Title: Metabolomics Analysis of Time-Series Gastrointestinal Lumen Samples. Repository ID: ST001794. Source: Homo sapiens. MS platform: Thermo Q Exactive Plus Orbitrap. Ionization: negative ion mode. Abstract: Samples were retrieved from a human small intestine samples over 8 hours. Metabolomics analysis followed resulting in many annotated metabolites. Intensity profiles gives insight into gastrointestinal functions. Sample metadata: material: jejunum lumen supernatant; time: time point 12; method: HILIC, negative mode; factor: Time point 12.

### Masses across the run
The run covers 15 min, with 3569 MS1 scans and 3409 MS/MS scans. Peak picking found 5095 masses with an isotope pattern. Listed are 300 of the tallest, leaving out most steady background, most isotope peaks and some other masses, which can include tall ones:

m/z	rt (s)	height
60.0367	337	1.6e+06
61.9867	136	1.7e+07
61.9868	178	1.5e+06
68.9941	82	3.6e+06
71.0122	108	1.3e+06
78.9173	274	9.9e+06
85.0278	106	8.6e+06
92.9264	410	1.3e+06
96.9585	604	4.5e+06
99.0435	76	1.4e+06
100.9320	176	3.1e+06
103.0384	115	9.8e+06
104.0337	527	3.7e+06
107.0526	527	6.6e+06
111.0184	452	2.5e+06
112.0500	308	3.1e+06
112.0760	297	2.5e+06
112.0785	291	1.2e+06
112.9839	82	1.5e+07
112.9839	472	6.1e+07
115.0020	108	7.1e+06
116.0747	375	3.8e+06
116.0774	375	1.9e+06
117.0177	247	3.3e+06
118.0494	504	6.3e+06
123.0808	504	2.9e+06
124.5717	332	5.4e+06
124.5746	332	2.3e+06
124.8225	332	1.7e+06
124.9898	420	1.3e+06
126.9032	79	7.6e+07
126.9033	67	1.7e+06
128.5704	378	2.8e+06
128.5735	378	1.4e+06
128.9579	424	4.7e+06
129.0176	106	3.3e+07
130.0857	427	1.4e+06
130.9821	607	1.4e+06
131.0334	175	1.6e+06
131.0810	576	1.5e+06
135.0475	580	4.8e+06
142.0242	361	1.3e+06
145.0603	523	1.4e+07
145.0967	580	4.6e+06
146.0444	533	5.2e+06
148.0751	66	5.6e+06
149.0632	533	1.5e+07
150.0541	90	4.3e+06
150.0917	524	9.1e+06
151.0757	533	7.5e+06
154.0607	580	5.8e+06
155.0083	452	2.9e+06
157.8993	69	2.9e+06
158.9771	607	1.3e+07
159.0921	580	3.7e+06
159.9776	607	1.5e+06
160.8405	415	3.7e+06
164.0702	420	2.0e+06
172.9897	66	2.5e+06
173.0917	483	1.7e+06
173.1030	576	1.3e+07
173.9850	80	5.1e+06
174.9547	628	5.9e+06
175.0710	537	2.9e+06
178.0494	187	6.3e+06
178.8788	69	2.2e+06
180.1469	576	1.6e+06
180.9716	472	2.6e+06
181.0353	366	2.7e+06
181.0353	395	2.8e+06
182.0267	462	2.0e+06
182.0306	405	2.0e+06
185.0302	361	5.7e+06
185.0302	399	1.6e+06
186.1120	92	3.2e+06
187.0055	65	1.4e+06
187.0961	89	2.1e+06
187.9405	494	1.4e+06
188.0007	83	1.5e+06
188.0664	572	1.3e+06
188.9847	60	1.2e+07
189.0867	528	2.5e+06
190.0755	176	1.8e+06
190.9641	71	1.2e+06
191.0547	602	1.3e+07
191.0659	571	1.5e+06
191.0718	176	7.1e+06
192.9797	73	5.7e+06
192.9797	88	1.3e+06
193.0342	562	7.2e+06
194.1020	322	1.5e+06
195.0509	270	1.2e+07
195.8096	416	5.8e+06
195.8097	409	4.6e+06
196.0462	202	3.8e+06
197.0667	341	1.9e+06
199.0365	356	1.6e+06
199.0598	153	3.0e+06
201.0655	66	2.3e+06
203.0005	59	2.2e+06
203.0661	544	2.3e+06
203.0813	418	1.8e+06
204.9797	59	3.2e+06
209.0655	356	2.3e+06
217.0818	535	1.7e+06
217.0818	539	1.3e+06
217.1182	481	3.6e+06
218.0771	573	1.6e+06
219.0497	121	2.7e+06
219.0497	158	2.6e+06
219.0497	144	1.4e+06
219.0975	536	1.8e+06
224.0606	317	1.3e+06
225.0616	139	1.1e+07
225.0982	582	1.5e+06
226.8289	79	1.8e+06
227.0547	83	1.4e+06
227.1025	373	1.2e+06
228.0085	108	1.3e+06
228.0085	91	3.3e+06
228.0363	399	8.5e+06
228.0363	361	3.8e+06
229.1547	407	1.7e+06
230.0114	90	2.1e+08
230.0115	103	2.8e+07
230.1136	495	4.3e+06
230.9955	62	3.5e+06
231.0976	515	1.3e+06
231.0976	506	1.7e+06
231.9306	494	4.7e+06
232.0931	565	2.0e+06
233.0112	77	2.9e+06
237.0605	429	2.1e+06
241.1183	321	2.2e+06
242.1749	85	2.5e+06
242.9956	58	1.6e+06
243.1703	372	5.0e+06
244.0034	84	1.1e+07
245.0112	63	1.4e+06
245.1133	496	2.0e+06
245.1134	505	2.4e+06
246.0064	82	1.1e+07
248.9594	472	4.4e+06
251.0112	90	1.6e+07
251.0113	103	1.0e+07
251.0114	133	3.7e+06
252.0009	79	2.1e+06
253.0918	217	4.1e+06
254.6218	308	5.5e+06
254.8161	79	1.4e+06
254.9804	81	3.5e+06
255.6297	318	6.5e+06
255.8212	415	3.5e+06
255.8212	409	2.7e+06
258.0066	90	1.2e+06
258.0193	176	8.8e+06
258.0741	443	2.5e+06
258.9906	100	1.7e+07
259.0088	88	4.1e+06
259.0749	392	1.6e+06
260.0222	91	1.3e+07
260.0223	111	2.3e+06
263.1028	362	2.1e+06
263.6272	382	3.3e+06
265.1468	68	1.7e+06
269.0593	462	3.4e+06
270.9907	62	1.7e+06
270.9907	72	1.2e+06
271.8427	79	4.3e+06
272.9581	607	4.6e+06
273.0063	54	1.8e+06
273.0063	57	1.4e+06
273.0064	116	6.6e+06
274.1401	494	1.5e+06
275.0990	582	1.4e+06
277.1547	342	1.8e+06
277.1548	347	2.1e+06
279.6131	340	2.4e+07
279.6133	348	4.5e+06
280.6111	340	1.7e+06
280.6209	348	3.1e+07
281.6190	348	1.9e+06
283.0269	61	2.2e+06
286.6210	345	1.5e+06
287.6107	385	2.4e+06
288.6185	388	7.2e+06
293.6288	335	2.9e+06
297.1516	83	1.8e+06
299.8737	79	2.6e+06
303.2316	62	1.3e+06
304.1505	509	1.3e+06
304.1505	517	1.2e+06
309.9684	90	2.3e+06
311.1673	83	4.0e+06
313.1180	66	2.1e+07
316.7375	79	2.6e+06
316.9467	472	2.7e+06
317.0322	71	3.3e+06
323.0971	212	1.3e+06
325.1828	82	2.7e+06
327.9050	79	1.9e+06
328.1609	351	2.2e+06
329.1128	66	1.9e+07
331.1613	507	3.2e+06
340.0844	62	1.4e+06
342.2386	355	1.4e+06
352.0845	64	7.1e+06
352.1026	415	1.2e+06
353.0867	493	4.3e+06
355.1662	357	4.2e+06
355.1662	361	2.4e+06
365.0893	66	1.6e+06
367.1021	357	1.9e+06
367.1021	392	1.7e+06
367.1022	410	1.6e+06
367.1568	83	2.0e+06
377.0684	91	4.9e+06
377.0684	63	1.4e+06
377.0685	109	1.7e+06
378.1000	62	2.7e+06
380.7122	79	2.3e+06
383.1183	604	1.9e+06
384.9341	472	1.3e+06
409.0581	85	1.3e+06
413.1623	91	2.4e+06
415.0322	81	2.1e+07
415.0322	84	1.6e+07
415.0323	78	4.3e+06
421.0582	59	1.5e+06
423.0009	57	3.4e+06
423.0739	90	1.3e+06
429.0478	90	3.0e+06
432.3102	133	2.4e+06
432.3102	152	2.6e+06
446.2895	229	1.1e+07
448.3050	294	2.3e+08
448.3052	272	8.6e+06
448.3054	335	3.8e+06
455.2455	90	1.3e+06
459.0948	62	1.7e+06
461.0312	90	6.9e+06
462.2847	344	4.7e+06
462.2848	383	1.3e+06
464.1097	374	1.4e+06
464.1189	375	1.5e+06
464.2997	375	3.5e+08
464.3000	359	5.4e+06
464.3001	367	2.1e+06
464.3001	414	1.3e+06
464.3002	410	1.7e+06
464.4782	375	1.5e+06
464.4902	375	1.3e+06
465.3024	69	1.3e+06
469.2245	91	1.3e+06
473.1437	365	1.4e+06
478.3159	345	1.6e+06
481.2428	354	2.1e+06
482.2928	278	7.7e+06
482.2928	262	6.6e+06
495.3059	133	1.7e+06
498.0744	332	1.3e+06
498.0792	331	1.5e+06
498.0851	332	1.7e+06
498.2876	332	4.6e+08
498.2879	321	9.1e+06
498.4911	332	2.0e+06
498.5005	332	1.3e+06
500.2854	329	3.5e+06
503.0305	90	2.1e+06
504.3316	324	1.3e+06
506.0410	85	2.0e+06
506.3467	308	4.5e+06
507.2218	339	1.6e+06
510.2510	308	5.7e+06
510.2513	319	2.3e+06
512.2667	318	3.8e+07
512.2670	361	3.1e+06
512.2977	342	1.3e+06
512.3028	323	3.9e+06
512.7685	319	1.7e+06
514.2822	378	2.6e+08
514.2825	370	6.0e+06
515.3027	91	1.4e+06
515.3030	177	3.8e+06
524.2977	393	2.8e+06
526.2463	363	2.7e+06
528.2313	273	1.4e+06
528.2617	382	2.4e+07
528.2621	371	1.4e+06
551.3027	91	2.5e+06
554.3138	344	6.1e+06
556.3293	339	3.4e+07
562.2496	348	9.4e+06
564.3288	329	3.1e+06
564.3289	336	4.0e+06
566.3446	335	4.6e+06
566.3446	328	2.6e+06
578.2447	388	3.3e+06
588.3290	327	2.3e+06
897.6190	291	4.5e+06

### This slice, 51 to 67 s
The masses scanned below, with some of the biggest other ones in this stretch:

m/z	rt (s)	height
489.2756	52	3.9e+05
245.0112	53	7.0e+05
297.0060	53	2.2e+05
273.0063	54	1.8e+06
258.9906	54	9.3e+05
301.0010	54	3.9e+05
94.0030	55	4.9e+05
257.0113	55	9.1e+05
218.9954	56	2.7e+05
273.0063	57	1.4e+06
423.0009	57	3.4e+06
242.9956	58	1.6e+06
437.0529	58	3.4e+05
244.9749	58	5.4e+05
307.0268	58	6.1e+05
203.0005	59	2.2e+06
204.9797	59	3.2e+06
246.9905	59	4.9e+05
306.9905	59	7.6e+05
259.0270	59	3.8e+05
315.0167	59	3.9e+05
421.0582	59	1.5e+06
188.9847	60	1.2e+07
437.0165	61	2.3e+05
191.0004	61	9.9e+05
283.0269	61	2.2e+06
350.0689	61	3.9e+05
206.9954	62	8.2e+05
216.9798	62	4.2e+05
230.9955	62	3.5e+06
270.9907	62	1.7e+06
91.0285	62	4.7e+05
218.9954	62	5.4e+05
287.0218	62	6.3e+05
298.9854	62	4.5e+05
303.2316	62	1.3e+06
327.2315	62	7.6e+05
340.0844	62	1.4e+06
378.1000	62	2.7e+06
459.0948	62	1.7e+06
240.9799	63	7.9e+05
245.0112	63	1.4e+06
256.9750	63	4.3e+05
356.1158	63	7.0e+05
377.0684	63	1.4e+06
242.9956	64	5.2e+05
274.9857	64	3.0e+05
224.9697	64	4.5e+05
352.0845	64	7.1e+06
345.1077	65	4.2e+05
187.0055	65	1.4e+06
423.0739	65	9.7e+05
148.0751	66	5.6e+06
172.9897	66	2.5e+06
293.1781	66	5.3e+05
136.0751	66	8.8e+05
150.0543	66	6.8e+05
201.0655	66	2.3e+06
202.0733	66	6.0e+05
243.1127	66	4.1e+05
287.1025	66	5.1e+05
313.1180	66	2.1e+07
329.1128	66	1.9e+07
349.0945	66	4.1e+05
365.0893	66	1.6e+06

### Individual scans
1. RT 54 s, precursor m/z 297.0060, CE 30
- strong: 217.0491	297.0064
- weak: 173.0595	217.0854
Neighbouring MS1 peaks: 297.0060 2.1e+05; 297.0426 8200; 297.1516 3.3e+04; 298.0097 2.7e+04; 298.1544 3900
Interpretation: Ion C12H9O7S-, likely [M-H]- of C12H10O7S; structure open. (p = 0.99).
Annotated peaks: 297.0064 C12H9O7S- precursor | 217.0491 C12H9O4- | 173.0595 C11H9O2-

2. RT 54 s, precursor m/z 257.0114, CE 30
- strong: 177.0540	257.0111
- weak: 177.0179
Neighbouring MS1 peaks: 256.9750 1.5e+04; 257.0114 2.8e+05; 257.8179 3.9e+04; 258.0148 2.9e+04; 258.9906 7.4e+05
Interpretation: Ion C10H9O6S-, likely [M-H]- of C10H10O6S; structure open. (p = 0.99).
Annotated peaks: 257.0111 C10H9O6S- precursor | 177.0540 C10H9O3- | 177.0179 C9H5O4-

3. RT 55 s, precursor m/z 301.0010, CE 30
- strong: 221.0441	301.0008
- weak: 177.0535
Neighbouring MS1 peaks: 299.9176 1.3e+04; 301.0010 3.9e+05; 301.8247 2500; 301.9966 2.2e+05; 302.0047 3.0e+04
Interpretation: Ion C11H9O8S-, likely [M-H]- of C11H10O8S; structure open. (p = 0.77).
Annotated peaks: 301.0008 C11H9O8S- precursor | 221.0441 C11H9O5- | 177.0535 C10H9O3-

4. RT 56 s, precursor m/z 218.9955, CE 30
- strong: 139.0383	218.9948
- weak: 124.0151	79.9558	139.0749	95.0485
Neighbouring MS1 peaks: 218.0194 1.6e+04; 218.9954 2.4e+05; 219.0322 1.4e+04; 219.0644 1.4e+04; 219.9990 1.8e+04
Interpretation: Ion C7H7O6S-, likely [M-H]- of C7H8O6S; structure open. (p = 0.99). Likely class: Organic sulfuric acids and derivatives.
Annotated peaks: 218.9948 C7H7O6S- precursor | 139.0383 C7H7O3- | 124.0151 C6H4O3-• | 95.0485 C6H7O-
Chance of each structure for C7H8O6S [M-H]-: Methylpyrogallol sulfate 2, COc1cccc(OS(=O)(=O)O)c1O (0.08) | Methylpyrogallol sulfate 1, COc1cccc(O)c1OS(=O)(=O)O (0.08) | (4-hydroxy-2-methoxyphenyl) hydrogen sulfate, COc1cc(O)ccc1OS(=O)(=O)O (0.04) | 2-methylpyrogallol sulfate, COc1c(O)cccc1OS(=O)(=O)O (0.04) | none of these (0.76)

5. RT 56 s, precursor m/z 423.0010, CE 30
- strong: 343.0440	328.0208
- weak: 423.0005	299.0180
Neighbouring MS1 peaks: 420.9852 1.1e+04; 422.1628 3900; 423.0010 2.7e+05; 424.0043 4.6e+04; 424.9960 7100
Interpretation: Ion C17H11O11S-, likely [M-H]- of C17H12O11S; structure open. (p = 0.99).
Annotated peaks: 423.0005 C17H11O11S- precursor | 343.0440 C17H11O8-

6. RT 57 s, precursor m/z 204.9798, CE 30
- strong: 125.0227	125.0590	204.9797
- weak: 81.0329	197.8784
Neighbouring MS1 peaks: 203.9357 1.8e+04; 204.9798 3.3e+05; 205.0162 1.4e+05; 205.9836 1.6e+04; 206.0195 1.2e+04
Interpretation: Ion C6H5O6S-, likely [M-H]- of C6H6O6S; structure open. (p = 0.93).
Annotated peaks: 204.9797 C6H5O6S- precursor | 125.0227 C6H5O3- | 81.0329 C5H5O-

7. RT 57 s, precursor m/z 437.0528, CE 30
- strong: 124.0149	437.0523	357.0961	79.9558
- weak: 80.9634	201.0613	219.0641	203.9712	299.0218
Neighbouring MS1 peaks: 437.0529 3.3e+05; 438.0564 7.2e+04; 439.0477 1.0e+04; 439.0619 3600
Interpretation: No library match. Candidate ion formulas, none certain: C19H17O10S-, score 0.66. If right, neutral C19H18O10S, [M-H]-. Assuming C19H17O10S-: fragment formulas: 357.0961 C19H17O7-, 219.0641 C12H11O4-, 80.9634 HO3S-.

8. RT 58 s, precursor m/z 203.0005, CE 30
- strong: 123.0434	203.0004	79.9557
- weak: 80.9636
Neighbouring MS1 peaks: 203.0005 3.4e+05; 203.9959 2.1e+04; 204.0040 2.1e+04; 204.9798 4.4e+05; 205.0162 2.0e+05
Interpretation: Ion C7H7O5S-, likely [M-H]- of C7H8O5S; structure open. (p = 1.00).
Annotated peaks: 203.0004 C7H7O5S- precursor | 123.0434 C7H7O2- | 80.9636 HO3S-

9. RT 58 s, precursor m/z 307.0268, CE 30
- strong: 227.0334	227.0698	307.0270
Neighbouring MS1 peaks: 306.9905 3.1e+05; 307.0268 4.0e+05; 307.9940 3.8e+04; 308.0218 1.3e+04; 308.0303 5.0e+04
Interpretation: Ion C14H11O6S-, likely [M-H]- of C14H12O6S; structure open. (p = 0.99).
Annotated peaks: 307.0270 C14H11O6S- precursor | 227.0698 C14H11O3- | 227.0334 C13H7O4-
Chance of each structure for C14H12O6S [M-H]-: Sulisobenzone, COc1cc(O)c(C(=O)c2ccccc2)cc1S(=O)(=O)O (0.08) | COc1ccc(C(=O)c2ccc(OS(=O)(=O)O)cc2)cc1 (in silico) (0.07) | Resveratrol 3-sulfate, O=S(=O)(O)Oc1cc(O)cc(C=Cc2ccc(O)cc2)c1 (0.04) | none of these (0.81)

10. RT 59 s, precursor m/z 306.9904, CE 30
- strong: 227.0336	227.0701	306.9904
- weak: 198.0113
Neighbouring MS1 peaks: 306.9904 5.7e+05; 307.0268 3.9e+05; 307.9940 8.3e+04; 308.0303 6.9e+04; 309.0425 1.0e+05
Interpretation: Ion formula probably C13H7O7S-. (p = 0.89).
Annotated peaks: 306.9904 C13H7O7S- precursor | 227.0336 C13H7O4-
Chance of each structure for C13H8O7S [M-H]-: Urolithin a 3-sulfate, O=c1oc2cc(OS(=O)(=O)O)ccc2c2ccc(O)cc12 (0.13) | none of these (0.87)

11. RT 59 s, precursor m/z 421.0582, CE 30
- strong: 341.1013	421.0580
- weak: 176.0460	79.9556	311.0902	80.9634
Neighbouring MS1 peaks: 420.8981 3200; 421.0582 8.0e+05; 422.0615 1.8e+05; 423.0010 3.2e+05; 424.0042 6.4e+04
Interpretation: Ion C19H17O9S-, likely [M-H]- of C19H18O9S; structure open.

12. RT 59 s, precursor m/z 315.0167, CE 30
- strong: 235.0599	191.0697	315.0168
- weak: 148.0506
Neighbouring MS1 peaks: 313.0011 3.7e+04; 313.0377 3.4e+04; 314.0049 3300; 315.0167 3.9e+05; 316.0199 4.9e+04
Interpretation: Ion C12H11O8S-, likely [M-H]- of C12H12O8S; structure open. (p = 0.99).
Annotated peaks: 315.0168 C12H11O8S- precursor | 235.0599 C12H11O5- | 191.0697 C11H11O3-

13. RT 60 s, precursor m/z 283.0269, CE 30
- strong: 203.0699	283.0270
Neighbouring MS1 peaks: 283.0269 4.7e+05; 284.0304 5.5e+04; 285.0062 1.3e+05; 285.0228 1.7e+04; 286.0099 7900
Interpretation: Ion C12H11O6S-, likely [M-H]- of C12H12O6S; structure open. (p = 1.00).
Annotated peaks: 283.0270 C12H11O6S- precursor | 203.0699 C12H11O3-

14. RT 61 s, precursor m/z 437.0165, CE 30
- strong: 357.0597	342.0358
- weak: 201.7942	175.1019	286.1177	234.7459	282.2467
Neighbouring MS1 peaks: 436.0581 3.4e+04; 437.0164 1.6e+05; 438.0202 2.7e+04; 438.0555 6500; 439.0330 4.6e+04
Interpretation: Ion formula probably C18H13O11S-. (p = 0.65).
Annotated peaks: 357.0597 C18H13O8- | 342.0358 C17H10O8-•

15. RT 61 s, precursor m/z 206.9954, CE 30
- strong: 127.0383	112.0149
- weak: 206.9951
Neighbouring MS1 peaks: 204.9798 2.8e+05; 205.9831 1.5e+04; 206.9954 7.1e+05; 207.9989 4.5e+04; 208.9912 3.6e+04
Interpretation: The ion is C6H7O6S-. This ion alone may not settle the call. (p = 0.95).
Annotated peaks: 206.9951 C6H7O6S- precursor | 127.0383 C6H7O3- | 112.0149 C5H4O3-•

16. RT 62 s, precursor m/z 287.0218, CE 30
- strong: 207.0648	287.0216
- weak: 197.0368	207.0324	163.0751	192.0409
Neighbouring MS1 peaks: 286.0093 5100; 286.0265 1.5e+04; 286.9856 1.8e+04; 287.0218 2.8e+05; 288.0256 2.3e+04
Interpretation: Ion C11H11O7S-, likely [M-H]- of C11H12O7S; structure open. (p = 0.96).
Annotated peaks: 287.0216 C11H11O7S- precursor | 207.0648 C11H11O4- | 163.0751 C10H11O2-
Chance of each structure for C11H12O7S [M-H]-: O=C1CCC(Cc2ccc(OS(=O)(=O)O)c(O)c2)O1 (0.21) | O=C1CCC(Cc2ccc(O)c(OS(=O)(=O)O)c2)O1 (0.12) | none of these (0.67)

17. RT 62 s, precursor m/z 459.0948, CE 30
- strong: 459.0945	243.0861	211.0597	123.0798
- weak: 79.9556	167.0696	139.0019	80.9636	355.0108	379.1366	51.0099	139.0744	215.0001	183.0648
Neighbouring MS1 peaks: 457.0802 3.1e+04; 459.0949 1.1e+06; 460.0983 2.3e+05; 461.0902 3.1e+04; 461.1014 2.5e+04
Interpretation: Ion C19H23O11S-, likely [M-H]- of C19H24O11S; structure open. (p = 0.94).
Annotated peaks: 459.0945 C19H23O11S- precursor | 379.1366 C19H23O8- | 355.0108 C14H11O9S- | 243.0861 C11H15O6- | 215.0001 C8H7O5S- | 211.0597 C10H11O5- | 183.0648 C9H11O4- | 167.0696 C9H11O3- | 139.0744 C8H11O2- | 123.0798 C8H11O- | 80.9636 HO3S-

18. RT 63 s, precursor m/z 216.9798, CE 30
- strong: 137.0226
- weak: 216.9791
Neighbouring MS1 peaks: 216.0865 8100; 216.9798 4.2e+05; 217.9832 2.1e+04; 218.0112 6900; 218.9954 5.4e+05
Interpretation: Ion formula probably C7H5O6S-. (p = 0.65).
Annotated peaks: 216.9791 C7H5O6S- precursor | 137.0226 C7H5O3-

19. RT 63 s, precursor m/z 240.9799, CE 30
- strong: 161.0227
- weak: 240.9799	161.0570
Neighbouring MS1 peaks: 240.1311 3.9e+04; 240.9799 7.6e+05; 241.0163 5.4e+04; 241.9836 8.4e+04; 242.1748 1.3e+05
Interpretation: [M-H]- of C9H6O6S; best candidate, uncertain: Umbelliferone sulfate, O=c1ccc2ccc(OS(=O)(=O)O)cc2o1. (p = 0.64).
Annotated peaks: 240.9799 C9H5O6S- precursor | 161.0227 C9H5O3-
Chance of each structure for C9H6O6S [M-H]-: Umbelliferone sulfate, O=c1ccc2ccc(OS(=O)(=O)O)cc2o1 (0.64) | none of these (0.36)

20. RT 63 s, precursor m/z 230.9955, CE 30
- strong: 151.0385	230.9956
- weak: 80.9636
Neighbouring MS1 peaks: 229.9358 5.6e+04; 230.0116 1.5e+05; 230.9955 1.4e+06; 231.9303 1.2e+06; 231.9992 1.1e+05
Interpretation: Ion C8H7O6S-, likely [M-H]- of C8H8O6S; structure open. (p = 0.98).
Annotated peaks: 230.9956 C8H7O6S- precursor | 151.0385 C8H7O3- | 80.9636 HO3S-
Chance of each structure for C8H8O6S [M-H]-: 2-[4-(sulfooxy)phenyl]acetic acid, O=C(O)Cc1ccc(OS(=O)(=O)O)cc1 (0.19) | 3-Hydroxyphenylaceitic acid sulfate, O=C(O)Cc1cccc(OS(=O)(=O)O)c1 (0.04) | none of these (0.77)

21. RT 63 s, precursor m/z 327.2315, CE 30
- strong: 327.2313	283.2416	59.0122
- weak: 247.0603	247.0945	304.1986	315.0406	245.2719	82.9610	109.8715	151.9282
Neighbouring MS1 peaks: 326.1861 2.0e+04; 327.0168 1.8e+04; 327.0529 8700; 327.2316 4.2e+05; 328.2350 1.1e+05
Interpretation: Ion C22H31O2-, likely [M-H]- of C22H32O2; structure open.

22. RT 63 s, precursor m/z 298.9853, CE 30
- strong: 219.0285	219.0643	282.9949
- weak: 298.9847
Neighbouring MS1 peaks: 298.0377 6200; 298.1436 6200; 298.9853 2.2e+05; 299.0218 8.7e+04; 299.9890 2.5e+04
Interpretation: Ion C11H7O8S-, likely [M-H]- of C11H8O8S; structure open. (p = 0.99).
Annotated peaks: 298.9847 C11H7O8S- precursor | 219.0285 C11H7O5-

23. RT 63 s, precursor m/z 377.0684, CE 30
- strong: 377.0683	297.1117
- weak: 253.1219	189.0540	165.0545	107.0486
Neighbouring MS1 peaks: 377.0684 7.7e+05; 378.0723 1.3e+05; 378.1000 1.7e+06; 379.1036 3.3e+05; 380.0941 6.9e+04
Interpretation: Ion C18H17O7S-, likely [M-H]- of C18H18O7S; structure open.

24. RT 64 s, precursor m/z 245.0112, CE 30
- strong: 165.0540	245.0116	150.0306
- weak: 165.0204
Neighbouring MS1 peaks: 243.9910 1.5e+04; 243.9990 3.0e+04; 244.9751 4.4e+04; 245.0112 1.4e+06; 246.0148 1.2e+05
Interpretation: Ion C9H9O6S-, likely [M-H]- of C9H10O6S; structure open. (p = 1.00).
Annotated peaks: 245.0116 C9H9O6S- precursor | 165.0540 C9H9O3- | 150.0306 C8H6O3-•
Chance of each structure for C9H10O6S [M-H]-: Paeonol sulfate, COc1ccc(C(C)=O)c(OS(=O)(=O)O)c1 (0.12) | none of these (0.88)

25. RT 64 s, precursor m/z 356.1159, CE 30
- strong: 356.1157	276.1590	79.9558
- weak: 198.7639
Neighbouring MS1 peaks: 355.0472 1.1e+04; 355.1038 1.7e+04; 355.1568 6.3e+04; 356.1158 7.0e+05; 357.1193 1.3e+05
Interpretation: Ion formula probably C16H22NO6S-. This scan alone may not settle the call. (p = 0.86).
Annotated peaks: 356.1157 C16H22NO6S- precursor | 276.1590 C16H22NO3-
Chance of each structure for C16H23NO6S [M-H]-: Desmethyltetrahydropiperine sulfate, O=C(CCCCc1ccc(O)c(OS(=O)(=O)O)c1)N1CCCCC1 (0.19) | CCOC1Oc2ccc(N(CC(=O)CC)S(=O)(=O)O)cc2C1(C)C (0.03) | none of these (0.78)

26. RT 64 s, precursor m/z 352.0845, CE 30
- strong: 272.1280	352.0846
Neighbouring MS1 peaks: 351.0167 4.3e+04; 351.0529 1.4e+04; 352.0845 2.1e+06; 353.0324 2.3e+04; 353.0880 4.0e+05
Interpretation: The ion is C16H18NO6S-. This scan alone may not settle the call.

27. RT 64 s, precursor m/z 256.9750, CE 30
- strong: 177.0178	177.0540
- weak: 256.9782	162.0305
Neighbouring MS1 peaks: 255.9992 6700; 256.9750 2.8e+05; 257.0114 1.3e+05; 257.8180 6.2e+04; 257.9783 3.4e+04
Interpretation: The ion is C9H5O7S-. (p = 0.97).
Annotated peaks: 177.0178 C9H5O4-
Chance of each structure for C9H6O7S [M-H]-: (7-hydroxy-2-oxochromen-6-yl) hydrogen sulfate, O=c1ccc2cc(OS(=O)(=O)O)c(O)cc2o1 (0.13) | none of these (0.87)

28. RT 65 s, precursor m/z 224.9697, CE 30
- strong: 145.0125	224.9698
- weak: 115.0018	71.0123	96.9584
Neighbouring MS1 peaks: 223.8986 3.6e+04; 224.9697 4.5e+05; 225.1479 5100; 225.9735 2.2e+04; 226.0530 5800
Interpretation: Ion C5H5O8S-, likely [M-H]- of C5H6O8S; structure open. (p = 0.84).
Annotated peaks: 224.9698 C5H5O8S- precursor | 145.0125 C5H5O5- | 115.0018 C4H3O4- | 96.9584 HO4S- | 71.0123 C3H3O2-
Chance of each structure for C5H6O8S [M-H]-: O=C1OC(CO)C(O)=C1OS(=O)(=O)O (in silico) (0.11) | O=C1OC(CO)C(OS(=O)(=O)O)=C1O (in silico) (0.06) | none of these (0.83)

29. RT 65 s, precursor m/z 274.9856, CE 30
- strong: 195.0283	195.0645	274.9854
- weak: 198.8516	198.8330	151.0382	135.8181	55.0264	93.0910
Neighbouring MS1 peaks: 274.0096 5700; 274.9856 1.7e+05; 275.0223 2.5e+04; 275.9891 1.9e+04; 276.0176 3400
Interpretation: Ion formula probably C9H7O8S-. This ion alone may not settle the call. (p = 0.89).
Annotated peaks: 274.9854 C9H7O8S- precursor | 195.0283 C9H7O5- | 151.0382 C8H7O3-

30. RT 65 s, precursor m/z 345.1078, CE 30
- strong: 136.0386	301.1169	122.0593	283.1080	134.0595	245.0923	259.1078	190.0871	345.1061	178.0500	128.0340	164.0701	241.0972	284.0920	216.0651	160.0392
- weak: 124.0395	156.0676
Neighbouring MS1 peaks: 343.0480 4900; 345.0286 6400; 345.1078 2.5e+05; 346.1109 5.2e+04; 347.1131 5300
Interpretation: Ion formula probably C17H17N2O6-. (p = 0.63).
Annotated peaks: 345.1061 C17H17N2O6- precursor | 301.1169 C16H17N2O4- | 216.0651 C12H10NO3- | 178.0500 C9H8NO3- | 164.0701 C9H10NO2- | 160.0392 C9H6NO2- | 156.0676 C10H8N2-• | 136.0386 C7H6NO2- | 134.0595 C8H8NO- | 128.0340 C5H6NO3- | 124.0395 C6H6NO2- | 122.0593 C7H8NO-

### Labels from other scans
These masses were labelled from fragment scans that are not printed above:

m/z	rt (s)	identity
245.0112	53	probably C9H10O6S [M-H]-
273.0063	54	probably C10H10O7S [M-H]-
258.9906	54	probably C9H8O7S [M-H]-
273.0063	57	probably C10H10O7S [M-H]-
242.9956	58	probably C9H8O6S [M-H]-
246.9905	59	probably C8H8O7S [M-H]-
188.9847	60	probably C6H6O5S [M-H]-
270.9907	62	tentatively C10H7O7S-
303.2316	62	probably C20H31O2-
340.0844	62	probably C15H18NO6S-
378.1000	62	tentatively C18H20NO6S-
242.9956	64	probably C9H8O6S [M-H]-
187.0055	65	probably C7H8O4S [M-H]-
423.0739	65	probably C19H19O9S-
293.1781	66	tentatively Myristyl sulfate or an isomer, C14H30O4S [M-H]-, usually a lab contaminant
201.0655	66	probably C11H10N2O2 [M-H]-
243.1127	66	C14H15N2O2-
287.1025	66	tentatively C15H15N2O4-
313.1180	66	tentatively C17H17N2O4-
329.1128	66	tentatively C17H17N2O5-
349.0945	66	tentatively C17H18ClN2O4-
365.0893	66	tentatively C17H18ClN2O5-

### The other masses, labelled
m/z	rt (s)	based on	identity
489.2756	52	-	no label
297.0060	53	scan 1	probably C12H10O7S [M-H]-
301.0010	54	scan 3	probably C11H10O8S [M-H]-
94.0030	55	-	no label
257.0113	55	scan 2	probably C10H10O6S [M-H]-
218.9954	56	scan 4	probably C7H8O6S [M-H]-
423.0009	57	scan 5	probably C17H12O11S [M-H]-
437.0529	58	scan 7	no label
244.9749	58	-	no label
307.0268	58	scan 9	probably C14H12O6S [M-H]-
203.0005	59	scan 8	probably C7H8O5S [M-H]-
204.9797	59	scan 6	probably C6H6O6S [M-H]-
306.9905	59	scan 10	tentatively C13H7O7S-
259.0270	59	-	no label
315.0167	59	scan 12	probably C12H12O8S [M-H]-
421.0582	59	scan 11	probably C19H18O9S [M-H]-
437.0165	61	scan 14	tentatively C18H13O11S-
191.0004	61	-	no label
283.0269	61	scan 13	probably C12H12O6S [M-H]-
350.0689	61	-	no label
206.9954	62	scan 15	probably C6H7O6S-
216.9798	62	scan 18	tentatively C7H5O6S-
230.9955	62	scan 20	probably C8H8O6S [M-H]-
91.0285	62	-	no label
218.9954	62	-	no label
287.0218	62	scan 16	probably C11H12O7S [M-H]-
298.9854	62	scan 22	probably C11H8O8S [M-H]-
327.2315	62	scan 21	probably C22H32O2 [M-H]-
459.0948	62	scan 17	probably C19H24O11S [M-H]-
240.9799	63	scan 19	tentatively Umbelliferone sulfate, C9H6O6S [M-H]-
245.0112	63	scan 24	probably C9H10O6S [M-H]-
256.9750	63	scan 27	C9H5O7S-
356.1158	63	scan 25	tentatively C16H22NO6S-
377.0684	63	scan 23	probably C18H18O7S [M-H]-
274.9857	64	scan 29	tentatively C9H7O8S-
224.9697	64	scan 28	probably C5H6O8S [M-H]-
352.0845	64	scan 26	probably C16H18NO6S-
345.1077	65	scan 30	tentatively C17H17N2O6-
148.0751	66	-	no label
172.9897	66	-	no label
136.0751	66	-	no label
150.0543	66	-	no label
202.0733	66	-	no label